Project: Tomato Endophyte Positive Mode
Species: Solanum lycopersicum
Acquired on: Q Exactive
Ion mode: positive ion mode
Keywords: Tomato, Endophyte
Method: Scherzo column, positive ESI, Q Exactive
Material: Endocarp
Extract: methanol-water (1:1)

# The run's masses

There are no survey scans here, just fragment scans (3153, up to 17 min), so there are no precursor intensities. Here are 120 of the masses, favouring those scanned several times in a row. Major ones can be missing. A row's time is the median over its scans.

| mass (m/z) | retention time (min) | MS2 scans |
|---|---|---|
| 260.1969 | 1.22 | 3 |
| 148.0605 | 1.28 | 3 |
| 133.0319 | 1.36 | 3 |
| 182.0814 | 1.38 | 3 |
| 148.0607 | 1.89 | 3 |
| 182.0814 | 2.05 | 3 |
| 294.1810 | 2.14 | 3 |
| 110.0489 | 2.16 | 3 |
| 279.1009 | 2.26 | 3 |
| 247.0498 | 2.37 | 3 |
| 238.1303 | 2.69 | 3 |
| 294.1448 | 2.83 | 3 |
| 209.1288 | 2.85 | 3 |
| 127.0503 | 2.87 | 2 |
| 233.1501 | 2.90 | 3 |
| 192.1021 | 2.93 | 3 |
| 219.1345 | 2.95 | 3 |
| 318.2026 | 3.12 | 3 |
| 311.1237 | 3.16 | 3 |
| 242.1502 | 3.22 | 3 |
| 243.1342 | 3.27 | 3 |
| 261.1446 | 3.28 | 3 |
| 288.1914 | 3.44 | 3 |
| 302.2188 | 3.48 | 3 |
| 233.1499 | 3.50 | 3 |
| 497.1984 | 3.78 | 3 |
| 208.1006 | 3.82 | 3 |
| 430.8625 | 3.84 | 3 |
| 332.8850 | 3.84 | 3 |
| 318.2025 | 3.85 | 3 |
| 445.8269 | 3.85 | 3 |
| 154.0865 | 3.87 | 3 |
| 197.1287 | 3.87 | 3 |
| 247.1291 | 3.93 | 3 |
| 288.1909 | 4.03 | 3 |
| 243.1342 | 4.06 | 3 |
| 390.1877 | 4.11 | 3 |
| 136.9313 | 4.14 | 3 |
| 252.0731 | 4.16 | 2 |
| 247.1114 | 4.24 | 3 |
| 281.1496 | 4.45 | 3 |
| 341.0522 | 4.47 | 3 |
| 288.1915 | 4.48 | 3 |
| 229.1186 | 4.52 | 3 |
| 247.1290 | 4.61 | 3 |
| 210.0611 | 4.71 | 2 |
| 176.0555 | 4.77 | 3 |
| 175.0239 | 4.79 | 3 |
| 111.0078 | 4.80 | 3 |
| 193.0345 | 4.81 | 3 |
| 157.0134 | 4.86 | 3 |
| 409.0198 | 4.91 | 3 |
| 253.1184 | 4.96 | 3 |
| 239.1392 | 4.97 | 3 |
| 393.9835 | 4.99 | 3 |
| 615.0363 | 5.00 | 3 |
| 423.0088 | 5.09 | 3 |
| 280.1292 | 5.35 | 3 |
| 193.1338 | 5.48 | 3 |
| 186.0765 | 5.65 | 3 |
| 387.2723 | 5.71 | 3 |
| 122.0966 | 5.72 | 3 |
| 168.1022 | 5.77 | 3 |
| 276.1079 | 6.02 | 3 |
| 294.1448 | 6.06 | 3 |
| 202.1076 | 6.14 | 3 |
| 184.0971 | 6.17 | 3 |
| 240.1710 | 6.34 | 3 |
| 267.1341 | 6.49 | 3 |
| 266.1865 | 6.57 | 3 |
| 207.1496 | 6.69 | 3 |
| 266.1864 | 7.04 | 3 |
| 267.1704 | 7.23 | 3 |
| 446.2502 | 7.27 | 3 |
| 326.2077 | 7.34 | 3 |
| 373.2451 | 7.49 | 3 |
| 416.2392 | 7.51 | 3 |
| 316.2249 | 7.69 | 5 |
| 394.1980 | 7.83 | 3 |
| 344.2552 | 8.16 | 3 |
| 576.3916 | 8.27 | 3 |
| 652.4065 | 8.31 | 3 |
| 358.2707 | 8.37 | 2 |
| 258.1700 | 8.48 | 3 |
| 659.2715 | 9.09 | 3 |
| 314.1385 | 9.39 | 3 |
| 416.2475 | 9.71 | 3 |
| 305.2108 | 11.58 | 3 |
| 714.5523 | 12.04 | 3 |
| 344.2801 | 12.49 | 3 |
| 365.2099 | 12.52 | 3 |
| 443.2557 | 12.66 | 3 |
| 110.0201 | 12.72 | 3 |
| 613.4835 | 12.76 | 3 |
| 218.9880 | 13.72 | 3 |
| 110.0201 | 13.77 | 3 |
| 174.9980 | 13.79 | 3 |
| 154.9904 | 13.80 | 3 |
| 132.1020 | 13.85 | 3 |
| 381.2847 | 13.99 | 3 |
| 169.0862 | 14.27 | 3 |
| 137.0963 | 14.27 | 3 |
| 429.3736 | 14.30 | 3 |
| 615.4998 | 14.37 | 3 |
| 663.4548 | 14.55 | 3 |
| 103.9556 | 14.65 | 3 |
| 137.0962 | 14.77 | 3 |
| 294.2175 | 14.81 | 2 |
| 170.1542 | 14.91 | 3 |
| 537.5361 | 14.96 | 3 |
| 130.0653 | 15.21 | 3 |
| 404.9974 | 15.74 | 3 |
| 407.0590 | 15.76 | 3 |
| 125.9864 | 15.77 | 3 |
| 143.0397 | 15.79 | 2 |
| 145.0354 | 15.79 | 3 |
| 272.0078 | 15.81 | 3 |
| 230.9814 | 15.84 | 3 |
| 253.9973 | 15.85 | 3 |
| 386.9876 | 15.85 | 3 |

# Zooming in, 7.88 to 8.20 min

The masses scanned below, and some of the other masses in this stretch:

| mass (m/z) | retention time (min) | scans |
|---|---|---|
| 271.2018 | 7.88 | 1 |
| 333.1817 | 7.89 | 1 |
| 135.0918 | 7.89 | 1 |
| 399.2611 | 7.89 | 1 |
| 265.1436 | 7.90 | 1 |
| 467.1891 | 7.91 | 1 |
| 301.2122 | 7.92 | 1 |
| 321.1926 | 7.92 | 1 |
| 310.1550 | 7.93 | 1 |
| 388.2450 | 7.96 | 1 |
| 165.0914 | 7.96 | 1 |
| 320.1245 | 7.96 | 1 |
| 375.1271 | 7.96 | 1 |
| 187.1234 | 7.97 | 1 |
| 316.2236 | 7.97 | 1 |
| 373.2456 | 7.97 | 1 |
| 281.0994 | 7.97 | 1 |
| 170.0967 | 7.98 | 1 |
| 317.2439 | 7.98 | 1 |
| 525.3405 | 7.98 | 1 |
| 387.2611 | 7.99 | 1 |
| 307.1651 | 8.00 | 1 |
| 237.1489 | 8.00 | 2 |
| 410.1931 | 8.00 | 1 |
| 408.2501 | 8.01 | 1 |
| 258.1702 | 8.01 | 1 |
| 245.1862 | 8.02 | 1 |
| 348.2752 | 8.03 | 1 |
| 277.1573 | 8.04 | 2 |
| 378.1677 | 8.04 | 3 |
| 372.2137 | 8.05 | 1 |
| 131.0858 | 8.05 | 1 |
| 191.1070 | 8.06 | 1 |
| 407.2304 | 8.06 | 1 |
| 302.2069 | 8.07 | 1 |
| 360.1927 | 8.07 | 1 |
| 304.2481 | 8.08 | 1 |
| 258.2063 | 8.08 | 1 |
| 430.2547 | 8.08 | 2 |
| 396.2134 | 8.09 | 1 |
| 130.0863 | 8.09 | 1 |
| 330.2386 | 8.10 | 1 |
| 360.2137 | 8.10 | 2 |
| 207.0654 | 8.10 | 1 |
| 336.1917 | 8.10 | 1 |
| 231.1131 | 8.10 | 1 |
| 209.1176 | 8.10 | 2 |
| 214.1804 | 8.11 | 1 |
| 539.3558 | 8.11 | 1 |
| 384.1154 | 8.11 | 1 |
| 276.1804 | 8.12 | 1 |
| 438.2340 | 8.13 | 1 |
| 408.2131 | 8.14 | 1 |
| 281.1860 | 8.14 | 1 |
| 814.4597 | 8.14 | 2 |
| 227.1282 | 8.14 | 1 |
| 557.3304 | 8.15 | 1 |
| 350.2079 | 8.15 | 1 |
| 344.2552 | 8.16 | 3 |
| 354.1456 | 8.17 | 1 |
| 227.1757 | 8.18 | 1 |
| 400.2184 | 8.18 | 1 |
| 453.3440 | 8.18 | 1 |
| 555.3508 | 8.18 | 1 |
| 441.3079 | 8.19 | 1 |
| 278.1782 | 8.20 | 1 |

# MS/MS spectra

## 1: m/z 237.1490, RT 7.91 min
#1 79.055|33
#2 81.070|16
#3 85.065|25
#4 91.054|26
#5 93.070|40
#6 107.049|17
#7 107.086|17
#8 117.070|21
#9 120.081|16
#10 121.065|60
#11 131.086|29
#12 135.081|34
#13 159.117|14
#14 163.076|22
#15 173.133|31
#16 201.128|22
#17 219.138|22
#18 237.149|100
Level 4: C14H20O3 | [M+H]+.

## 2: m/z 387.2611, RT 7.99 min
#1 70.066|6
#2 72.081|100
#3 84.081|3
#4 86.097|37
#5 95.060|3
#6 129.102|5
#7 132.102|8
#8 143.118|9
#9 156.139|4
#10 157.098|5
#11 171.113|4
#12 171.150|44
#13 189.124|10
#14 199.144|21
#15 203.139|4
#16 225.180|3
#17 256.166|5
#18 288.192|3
Likely formula C18H34N4O5 ([M+H]+, ion C18H35N4O5+). Class: Polypeptides.
Possible structures for C18H34N4O5 [M+H]+ (probability):
- CCC(C)C(NC(=O)C(NC(=O)C(NC(=O)CN)C(C)C)C(C)C)C(=O)O (in silico), p=8%
- CC(C)CC(NC(=O)C(NC(=O)C(NC(=O)CN)C(C)C)C(C)C)C(=O)O (in silico), p=3%
- something else, p=89%

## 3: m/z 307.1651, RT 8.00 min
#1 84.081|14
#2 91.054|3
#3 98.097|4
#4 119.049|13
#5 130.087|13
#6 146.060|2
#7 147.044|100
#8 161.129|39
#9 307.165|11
Likely formula C16H22N2O4 ([M+H]+, ion C16H23N2O4+).

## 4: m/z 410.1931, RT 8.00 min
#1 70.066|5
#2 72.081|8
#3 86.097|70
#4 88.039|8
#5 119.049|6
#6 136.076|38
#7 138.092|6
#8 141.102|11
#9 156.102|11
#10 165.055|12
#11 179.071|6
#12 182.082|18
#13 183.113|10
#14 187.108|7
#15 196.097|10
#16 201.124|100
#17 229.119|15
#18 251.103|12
Assigned ions: 201.124 C9H17N2O3+, 136.076 C8H10NO+, 86.097 C5H12N+. Likely formula C19H27N3O7 ([M+H]+, ion C19H28N3O7+). Class: Polypeptides.

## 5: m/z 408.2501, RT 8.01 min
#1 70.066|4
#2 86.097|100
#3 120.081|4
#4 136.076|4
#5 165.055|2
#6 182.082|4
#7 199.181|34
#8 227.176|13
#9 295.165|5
Fragments: 227.176 C12H23N2O2+, 199.181 C11H23N2O+, 86.097 C5H12N+. Likely formula C21H33N3O5 ([M+H]+, ion C21H34N3O5+). Class: Polypeptides.
Possible structures for C21H33N3O5 [M+H]+ (probability):
- Leu-Leu-Tyr, CC(C)CC(N)C(=O)NC(CC(C)C)C(=O)NC(Cc1ccc(O)cc1)C(=O)O, p=16%
- Ile-Leu-Tyr, CCC(C)C(N)C(=O)NC(CC(C)C)C(=O)NC(Cc1ccc(O)cc1)C(=O)O, p=9%
- Leu-Ile-Tyr, CCC(C)C(NC(=O)C(N)CC(C)C)C(=O)NC(Cc1ccc(O)cc1)C(=O)O, p=6%
- Ile-Ile-Tyr, CCC(C)C(N)C(=O)NC(C(=O)NC(Cc1ccc(O)cc1)C(=O)O)C(C)CC, p=4%
- something else, p=65%

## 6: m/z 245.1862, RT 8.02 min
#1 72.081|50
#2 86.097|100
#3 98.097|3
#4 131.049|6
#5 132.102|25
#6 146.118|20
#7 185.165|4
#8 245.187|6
Likely formula C12H24N2O3 ([M+H]+, ion C12H25N2O3+). Class: Carboxylic acids and derivatives.

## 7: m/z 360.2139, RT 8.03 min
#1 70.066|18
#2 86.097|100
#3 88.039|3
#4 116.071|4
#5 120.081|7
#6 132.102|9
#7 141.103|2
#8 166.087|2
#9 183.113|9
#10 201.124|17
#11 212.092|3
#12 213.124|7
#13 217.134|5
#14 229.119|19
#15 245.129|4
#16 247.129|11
Assigned product ions: 247.129 C10H19N2O5+, 229.119 C10H17N2O4+, 201.124 C9H17N2O3+, 132.102 C6H14NO2+, 86.097 C5H12N+, 70.066 C4H8N+. Likely formula C16H29N3O6 ([M+H]+, ion C16H30N3O6+).
Possible structures for C16H29N3O6 [M+H]+ (probability):
- Ile-Asp-Ile, CCC(C)C(N)C(=O)NC(CC(=O)O)C(=O)NC(C(=O)O)C(C)CC, p=13%
- Leu-Asp-Ile, CCC(C)C(NC(=O)C(CC(=O)O)NC(=O)C(N)CC(C)C)C(=O)O, p=8%
- Ile-Asp-Leu, CCC(C)C(N)C(=O)NC(CC(=O)O)C(=O)NC(CC(C)C)C(=O)O, p=6%
- Leu-Asp-Leu, CC(C)CC(N)C(=O)NC(CC(=O)O)C(=O)NC(CC(C)C)C(=O)O, p=6%
- something else, p=67%

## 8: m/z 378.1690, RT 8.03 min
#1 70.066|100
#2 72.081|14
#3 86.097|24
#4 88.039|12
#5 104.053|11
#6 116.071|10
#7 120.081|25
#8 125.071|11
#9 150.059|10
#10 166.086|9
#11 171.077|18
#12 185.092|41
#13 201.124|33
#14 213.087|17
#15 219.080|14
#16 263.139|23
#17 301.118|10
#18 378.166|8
Low-mass fragments fit 171.077 C7H11N2O3+, 120.081 C8H10N+, 86.097 C5H12N+, 72.081 C4H10N+, 70.066 C4H8N+. Possible markers: 120.081 (phenylalanine immonium), 86.097 (leucine or isoleucine immonium), 70.066 (proline immonium). Tentative formulas, best first: C15H28N3O6S+ 0.35.

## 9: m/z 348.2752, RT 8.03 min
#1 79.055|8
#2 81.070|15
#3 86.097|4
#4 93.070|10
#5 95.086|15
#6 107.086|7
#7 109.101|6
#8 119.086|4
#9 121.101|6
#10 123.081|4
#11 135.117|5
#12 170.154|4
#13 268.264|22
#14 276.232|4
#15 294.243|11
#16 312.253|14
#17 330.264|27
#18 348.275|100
Likely formula C18H37NO5 ([M+H]+, ion C18H38NO5+).

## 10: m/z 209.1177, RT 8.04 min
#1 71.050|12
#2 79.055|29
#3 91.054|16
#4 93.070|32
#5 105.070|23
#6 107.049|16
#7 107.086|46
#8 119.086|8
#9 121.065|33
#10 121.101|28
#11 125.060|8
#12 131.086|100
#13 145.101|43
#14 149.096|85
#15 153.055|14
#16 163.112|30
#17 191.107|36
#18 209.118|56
Composition C12H17O3+; not identified further.

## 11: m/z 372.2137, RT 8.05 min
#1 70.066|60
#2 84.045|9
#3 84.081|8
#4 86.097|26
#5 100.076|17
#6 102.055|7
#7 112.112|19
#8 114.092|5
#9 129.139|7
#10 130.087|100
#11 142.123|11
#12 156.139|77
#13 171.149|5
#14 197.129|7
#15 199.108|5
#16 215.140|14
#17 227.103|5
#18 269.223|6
Fragments: 156.139 C9H18NO+, 130.087 C6H12NO2+, 70.066 C4H8N+. Likely formula C17H29N3O6 ([M+H]+, ion C17H30N3O6+). Class: Carboxylic acids and derivatives.
Possible structures for C17H29N3O6 [M+H]+ (probability):
- CCC(C)C(NC(=O)C(N)CCC(=O)O)C(=O)N1CCCC1C(=O)OC (in silico), p=12%
- COC(=O)C1CCCN1C(=O)C(CC(C)C)NC(=O)C(N)CCC(=O)O (in silico), p=3%
- something else, p=85%

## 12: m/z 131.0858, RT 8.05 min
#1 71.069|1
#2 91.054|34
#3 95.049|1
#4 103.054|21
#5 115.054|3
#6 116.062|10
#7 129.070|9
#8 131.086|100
Peaks explained: 103.054 C8H7+, 91.054 C7H7+. Composition C10H11+; not identified further. Class: Benzene and substituted derivatives.

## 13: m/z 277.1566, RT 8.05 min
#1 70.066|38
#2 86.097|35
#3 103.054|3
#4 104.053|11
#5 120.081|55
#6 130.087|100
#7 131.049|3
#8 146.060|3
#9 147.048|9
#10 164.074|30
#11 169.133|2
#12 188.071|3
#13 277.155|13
Likely formula C15H20N2O3 ([M+H]+, ion C15H21N2O3+).
Possible structures for C15H20N2O3 [M+H]+ (probability):
- COC(=O)C1CCCN1C(=O)C(N)Cc1ccccc1 (in silico), p=14%
- something else, p=86%

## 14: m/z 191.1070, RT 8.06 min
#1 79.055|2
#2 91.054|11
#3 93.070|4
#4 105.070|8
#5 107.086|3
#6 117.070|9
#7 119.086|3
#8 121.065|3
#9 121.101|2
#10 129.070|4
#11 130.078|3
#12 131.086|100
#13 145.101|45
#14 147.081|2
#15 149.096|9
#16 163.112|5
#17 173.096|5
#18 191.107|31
Composition C12H15O2+; not identified further. May be an in-source fragment.

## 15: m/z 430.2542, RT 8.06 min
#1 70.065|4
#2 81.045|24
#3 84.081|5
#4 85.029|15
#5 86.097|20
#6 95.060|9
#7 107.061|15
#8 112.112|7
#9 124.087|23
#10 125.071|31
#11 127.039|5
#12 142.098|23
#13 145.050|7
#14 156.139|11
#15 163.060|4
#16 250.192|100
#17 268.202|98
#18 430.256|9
Fragment formulas: 268.202 C14H26N3O2+, 250.192 C14H24N3O+. Likely formula C20H35N3O7 ([M+H]+, ion C20H36N3O7+). Class: Fatty Acyls.
Possible structures for C20H35N3O7 [M+H]+ (probability):
- CCCCCCCC(=O)NC(COC1OC(CO)C(O)C(O)C1O)Cc1cnc[nH]1 (in silico), p=22%
- something else, p=78%

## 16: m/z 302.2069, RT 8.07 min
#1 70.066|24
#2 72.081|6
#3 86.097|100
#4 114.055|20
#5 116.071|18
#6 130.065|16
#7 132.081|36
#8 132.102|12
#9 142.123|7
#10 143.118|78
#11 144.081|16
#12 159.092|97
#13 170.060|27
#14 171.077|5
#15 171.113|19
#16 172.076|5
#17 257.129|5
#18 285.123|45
Likely formula C14H27N3O4 ([M+H]+, ion C14H28N3O4+).

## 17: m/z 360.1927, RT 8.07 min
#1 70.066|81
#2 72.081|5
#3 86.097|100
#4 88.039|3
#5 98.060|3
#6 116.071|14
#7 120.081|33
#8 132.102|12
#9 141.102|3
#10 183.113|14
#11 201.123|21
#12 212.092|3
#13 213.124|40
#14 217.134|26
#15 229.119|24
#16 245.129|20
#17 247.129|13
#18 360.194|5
Likely Phe-Pro-Pro, NC(Cc1ccccc1)C(=O)N1CCCC1C(=O)N1CCCC1C(=O)O or a close isomer (C19H25N3O4, [M+H]+). Class: Polypeptides.

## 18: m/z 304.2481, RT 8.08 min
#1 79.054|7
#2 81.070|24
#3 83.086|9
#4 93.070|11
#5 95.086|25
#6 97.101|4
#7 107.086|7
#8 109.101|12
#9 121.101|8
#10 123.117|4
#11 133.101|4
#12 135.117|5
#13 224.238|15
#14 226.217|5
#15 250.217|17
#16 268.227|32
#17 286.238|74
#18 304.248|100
Likely formula C16H33NO4 ([M+H]+, ion C16H34NO4+).

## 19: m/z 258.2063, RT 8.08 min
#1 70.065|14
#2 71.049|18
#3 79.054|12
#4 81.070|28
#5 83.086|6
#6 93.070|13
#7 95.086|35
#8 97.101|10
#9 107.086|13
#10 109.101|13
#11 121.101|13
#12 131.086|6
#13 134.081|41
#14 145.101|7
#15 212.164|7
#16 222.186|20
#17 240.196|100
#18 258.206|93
Fragments: 240.196 C14H26NO2+, 222.186 C14H24NO+, 134.081 C5H12NO3+, 95.086 C7H11+, 81.070 C6H9+, 71.049 C4H7O+. Likely formula C14H27NO3 ([M+H]+, ion C14H28NO3+).
Possible structures for C14H27NO3 [M+H]+ (probability):
- CC1NC(CCCCCCCC(=O)O)CCC1O, p=46%
- something else, p=54%

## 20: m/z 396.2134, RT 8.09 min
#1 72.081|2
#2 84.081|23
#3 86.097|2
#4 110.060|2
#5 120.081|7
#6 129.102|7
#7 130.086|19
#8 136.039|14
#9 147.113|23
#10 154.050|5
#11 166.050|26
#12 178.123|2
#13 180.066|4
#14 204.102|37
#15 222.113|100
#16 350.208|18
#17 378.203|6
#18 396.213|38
Likely formula C19H29N3O6 ([M+H]+, ion C19H30N3O6+).

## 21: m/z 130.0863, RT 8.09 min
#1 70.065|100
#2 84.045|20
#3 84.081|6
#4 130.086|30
Assigned product ions: 84.081 C5H10N+, 84.045 C4H6NO+, 70.065 C4H8N+. Composition C6H12NO2+; not identified further.
Possible structures for C6H11NO2 [M+H]+ (probability):
- O=C(O)CC1CCCN1, p=11%
- something else, p=89%

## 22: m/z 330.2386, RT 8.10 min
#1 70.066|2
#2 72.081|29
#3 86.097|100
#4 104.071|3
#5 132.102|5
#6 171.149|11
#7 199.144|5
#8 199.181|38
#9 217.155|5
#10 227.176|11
Fragment formulas: 199.181 C11H23N2O+, 86.097 C5H12N+, 72.081 C4H10N+. Likely formula C16H31N3O4 ([M+H]+, ion C16H32N3O4+).

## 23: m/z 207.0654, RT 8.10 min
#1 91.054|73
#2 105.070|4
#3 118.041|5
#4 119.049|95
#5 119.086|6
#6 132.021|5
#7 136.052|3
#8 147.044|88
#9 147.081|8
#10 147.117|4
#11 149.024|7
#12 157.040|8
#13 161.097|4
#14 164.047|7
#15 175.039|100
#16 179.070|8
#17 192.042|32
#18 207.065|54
Level 2: Sinapic acid | C11H12O5 | [M+H-H2O]+ | COc1cc(C=CC(=O)O)cc(OC)c1O. Compound class: Cinnamic acids and derivatives.

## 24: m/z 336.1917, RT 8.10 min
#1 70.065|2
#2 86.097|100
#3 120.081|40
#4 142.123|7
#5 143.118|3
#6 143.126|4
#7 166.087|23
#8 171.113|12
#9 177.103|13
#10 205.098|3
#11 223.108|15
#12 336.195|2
Tentatively Ile-Gly-Phe, CCC(C)C(N)C(=O)NCC(=O)NC(Cc1ccccc1)C(=O)O or a related isomer (C17H25N3O4, [M+H]+). Class: Polypeptides.

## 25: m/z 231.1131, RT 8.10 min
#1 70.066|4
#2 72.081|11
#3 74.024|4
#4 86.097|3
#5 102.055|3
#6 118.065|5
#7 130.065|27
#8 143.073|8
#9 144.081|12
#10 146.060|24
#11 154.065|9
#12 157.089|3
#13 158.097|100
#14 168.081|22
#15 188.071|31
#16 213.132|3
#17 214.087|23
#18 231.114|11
Fragments: 214.087 C13H12NO2+, 188.071 C11H10NO2+, 168.081 C12H10N+, 158.097 C11H12N+, 146.060 C9H8NO+, 130.065 C9H8N+. Level 2: Tetrahydroharman-3-carboxylic acid | C13H14N2O2 | [M+H]+ | C1c2c([nH]c3ccccc23)C(C)NC1C(=O)O. (Alkaloids and derivatives / Harmala alkaloids)

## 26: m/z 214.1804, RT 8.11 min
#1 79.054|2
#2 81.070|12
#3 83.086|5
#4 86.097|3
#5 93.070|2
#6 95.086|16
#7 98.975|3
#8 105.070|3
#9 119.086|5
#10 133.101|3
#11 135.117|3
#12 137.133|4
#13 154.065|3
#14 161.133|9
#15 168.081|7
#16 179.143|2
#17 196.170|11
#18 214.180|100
Composition C12H24NO2+; not identified further.

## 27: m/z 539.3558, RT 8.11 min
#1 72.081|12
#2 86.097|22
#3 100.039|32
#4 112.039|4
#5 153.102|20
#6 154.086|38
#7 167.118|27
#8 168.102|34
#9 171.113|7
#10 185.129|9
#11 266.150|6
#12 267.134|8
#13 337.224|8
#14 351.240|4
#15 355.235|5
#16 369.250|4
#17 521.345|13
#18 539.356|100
Peaks explained: 168.102 C9H14NO2+, 154.086 C8H12NO2+, 100.039 C4H6NO2+. Likely formula C26H46N6O6 ([M+H]+, ion C26H47N6O6+). Class: Lactams.
Possible structures for C26H46N6O6 [M+H]+ (probability):
- O=C1CCC(=O)NCCCCCNC(=O)CCC(=O)NCCCCNC(=O)CCC(=O)NCCCCCN1 (in silico), p=19%
- something else, p=81%

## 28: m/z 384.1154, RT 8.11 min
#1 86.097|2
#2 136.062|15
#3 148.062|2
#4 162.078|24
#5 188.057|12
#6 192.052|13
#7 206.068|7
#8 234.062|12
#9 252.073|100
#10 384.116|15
[M+H]+ of S-N6-succinyladenosine (C14H17N5O8); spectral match. O=C(O)CC(Nc1ncnc2c1ncn2C1OC(CO)C(O)C1O)C(=O)O

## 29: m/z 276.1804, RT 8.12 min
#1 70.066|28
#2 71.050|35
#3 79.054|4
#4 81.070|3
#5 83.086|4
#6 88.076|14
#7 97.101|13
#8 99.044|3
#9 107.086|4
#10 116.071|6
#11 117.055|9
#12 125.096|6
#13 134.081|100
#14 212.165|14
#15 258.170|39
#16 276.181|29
Assigned product ions: 258.170 C13H24NO4+, 134.081 C5H12NO3+, 71.050 C4H7O+. Composition C13H26NO5+; not identified further.

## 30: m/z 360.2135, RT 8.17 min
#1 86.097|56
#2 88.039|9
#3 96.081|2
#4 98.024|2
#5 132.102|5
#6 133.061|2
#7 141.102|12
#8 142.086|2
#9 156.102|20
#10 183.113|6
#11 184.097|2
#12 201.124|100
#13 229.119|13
Likely formula C16H29N3O6 ([M+H]+, ion C16H30N3O6+). Class: Polypeptides.
Possible structures for C16H29N3O6 [M+H]+ (probability):
- Asp-Ile-Ile, CCC(C)C(NC(=O)C(NC(=O)C(N)CC(=O)O)C(C)CC)C(=O)O, p=11%
- Asp-Leu-Ile, CCC(C)C(NC(=O)C(CC(C)C)NC(=O)C(N)CC(=O)O)C(=O)O, p=8%
- Asp-Leu-Leu, CC(C)CC(NC(=O)C(CC(C)C)NC(=O)C(N)CC(=O)O)C(=O)O, p=7%
- Asp-Ile-Leu, CCC(C)C(NC(=O)C(N)CC(=O)O)C(=O)NC(CC(C)C)C(=O)O, p=7%
- something else, p=67%

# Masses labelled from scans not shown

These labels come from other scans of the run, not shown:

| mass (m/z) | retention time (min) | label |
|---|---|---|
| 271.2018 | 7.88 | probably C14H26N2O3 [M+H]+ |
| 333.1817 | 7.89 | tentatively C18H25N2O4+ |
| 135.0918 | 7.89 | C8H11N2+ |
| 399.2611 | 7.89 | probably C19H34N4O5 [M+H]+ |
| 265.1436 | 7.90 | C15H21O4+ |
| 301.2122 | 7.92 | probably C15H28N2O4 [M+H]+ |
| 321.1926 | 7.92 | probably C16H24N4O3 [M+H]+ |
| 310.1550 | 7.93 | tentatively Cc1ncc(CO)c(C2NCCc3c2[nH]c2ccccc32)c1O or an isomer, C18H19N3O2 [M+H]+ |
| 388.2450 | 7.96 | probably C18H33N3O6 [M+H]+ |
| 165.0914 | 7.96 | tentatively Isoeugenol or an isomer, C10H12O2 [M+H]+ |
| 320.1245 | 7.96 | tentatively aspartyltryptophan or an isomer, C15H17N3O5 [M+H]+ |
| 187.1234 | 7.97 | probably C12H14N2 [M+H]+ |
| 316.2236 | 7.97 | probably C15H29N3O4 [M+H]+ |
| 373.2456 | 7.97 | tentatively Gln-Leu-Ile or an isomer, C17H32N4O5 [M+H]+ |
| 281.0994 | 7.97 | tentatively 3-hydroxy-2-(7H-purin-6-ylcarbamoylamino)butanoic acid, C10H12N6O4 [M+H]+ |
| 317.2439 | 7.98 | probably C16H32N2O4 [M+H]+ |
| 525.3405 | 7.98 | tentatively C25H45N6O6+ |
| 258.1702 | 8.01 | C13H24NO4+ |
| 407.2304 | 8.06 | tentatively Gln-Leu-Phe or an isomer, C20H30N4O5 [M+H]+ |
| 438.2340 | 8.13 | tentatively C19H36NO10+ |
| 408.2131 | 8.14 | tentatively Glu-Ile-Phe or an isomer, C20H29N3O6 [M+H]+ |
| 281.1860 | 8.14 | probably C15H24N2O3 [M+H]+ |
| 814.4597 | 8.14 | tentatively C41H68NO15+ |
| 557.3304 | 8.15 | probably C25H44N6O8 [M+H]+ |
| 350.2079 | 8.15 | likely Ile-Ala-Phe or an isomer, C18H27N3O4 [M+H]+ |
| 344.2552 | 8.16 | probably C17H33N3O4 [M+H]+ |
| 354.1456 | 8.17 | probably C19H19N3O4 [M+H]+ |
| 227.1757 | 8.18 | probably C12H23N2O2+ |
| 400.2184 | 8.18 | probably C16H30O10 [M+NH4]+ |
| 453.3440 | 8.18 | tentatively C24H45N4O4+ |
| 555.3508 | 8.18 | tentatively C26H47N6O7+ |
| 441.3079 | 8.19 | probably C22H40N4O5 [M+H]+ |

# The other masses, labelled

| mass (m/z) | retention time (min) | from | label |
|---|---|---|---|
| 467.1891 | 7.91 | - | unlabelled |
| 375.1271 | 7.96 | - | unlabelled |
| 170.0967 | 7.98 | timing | probably [M+H-NH3]+ of the molecule that gives 187.1234 (C12H14N2) |
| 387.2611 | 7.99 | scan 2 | probably C18H34N4O5 [M+H]+ |
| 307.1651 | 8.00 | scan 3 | probably C16H22N2O4 [M+H]+ |
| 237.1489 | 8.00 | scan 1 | probably C14H20O3 [M+H]+ |
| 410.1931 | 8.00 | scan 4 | probably C19H27N3O7 [M+H]+ |
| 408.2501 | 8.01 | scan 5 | probably C21H33N3O5 [M+H]+ |
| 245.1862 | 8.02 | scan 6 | probably C12H24N2O3 [M+H]+ |
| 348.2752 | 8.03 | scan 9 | probably C18H37NO5 [M+H]+ |
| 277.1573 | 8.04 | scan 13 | probably C15H20N2O3 [M+H]+ |
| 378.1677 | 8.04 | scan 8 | unlabelled |
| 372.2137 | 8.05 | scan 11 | probably C17H29N3O6 [M+H]+ |
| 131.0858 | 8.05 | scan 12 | C10H11+ |
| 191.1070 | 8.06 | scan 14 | C12H15O2+ |
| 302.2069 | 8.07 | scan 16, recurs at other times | probably C14H27N3O4 [M+H]+ (perhaps background, or a peak's tail) |
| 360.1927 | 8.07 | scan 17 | likely Phe-Pro-Pro or an isomer, C19H25N3O4 [M+H]+ |
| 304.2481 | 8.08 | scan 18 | probably C16H33NO4 [M+H]+ |
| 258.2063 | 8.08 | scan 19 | probably C14H27NO3 [M+H]+ |
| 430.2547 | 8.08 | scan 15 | probably C20H35N3O7 [M+H]+ |
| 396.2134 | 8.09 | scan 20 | probably C19H29N3O6 [M+H]+ |
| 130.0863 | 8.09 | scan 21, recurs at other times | C6H12NO2+ (perhaps background, or a peak's tail) |
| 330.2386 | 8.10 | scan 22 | probably C16H31N3O4 [M+H]+ |
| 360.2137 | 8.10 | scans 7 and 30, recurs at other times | probably C16H29N3O6 [M+H]+ (perhaps background, or a peak's tail) |
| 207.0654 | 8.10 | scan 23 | putatively Sinapic acid, C11H12O5 [M+H-H2O]+ |
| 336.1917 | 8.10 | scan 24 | tentatively Ile-Gly-Phe or an isomer, C17H25N3O4 [M+H]+ |
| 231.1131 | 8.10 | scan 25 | putatively Tetrahydroharman-3-carboxylic acid, C13H14N2O2 [M+H]+ |
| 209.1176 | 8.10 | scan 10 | C12H17O3+ |
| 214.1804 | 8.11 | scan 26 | C12H24NO2+ |
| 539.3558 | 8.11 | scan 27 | probably C26H46N6O6 [M+H]+ |
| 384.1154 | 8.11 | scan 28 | putatively S-N6-succinyladenosine, C14H17N5O8 [M+H]+ |
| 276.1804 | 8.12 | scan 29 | C13H26NO5+ |
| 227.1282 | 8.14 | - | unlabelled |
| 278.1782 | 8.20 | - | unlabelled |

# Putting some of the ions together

- At 7.97 min, 2 masses probably come from one molecule, C12H14N2: 187.1234 [M+H]+ and 170.0967 [M+H-NH3]+.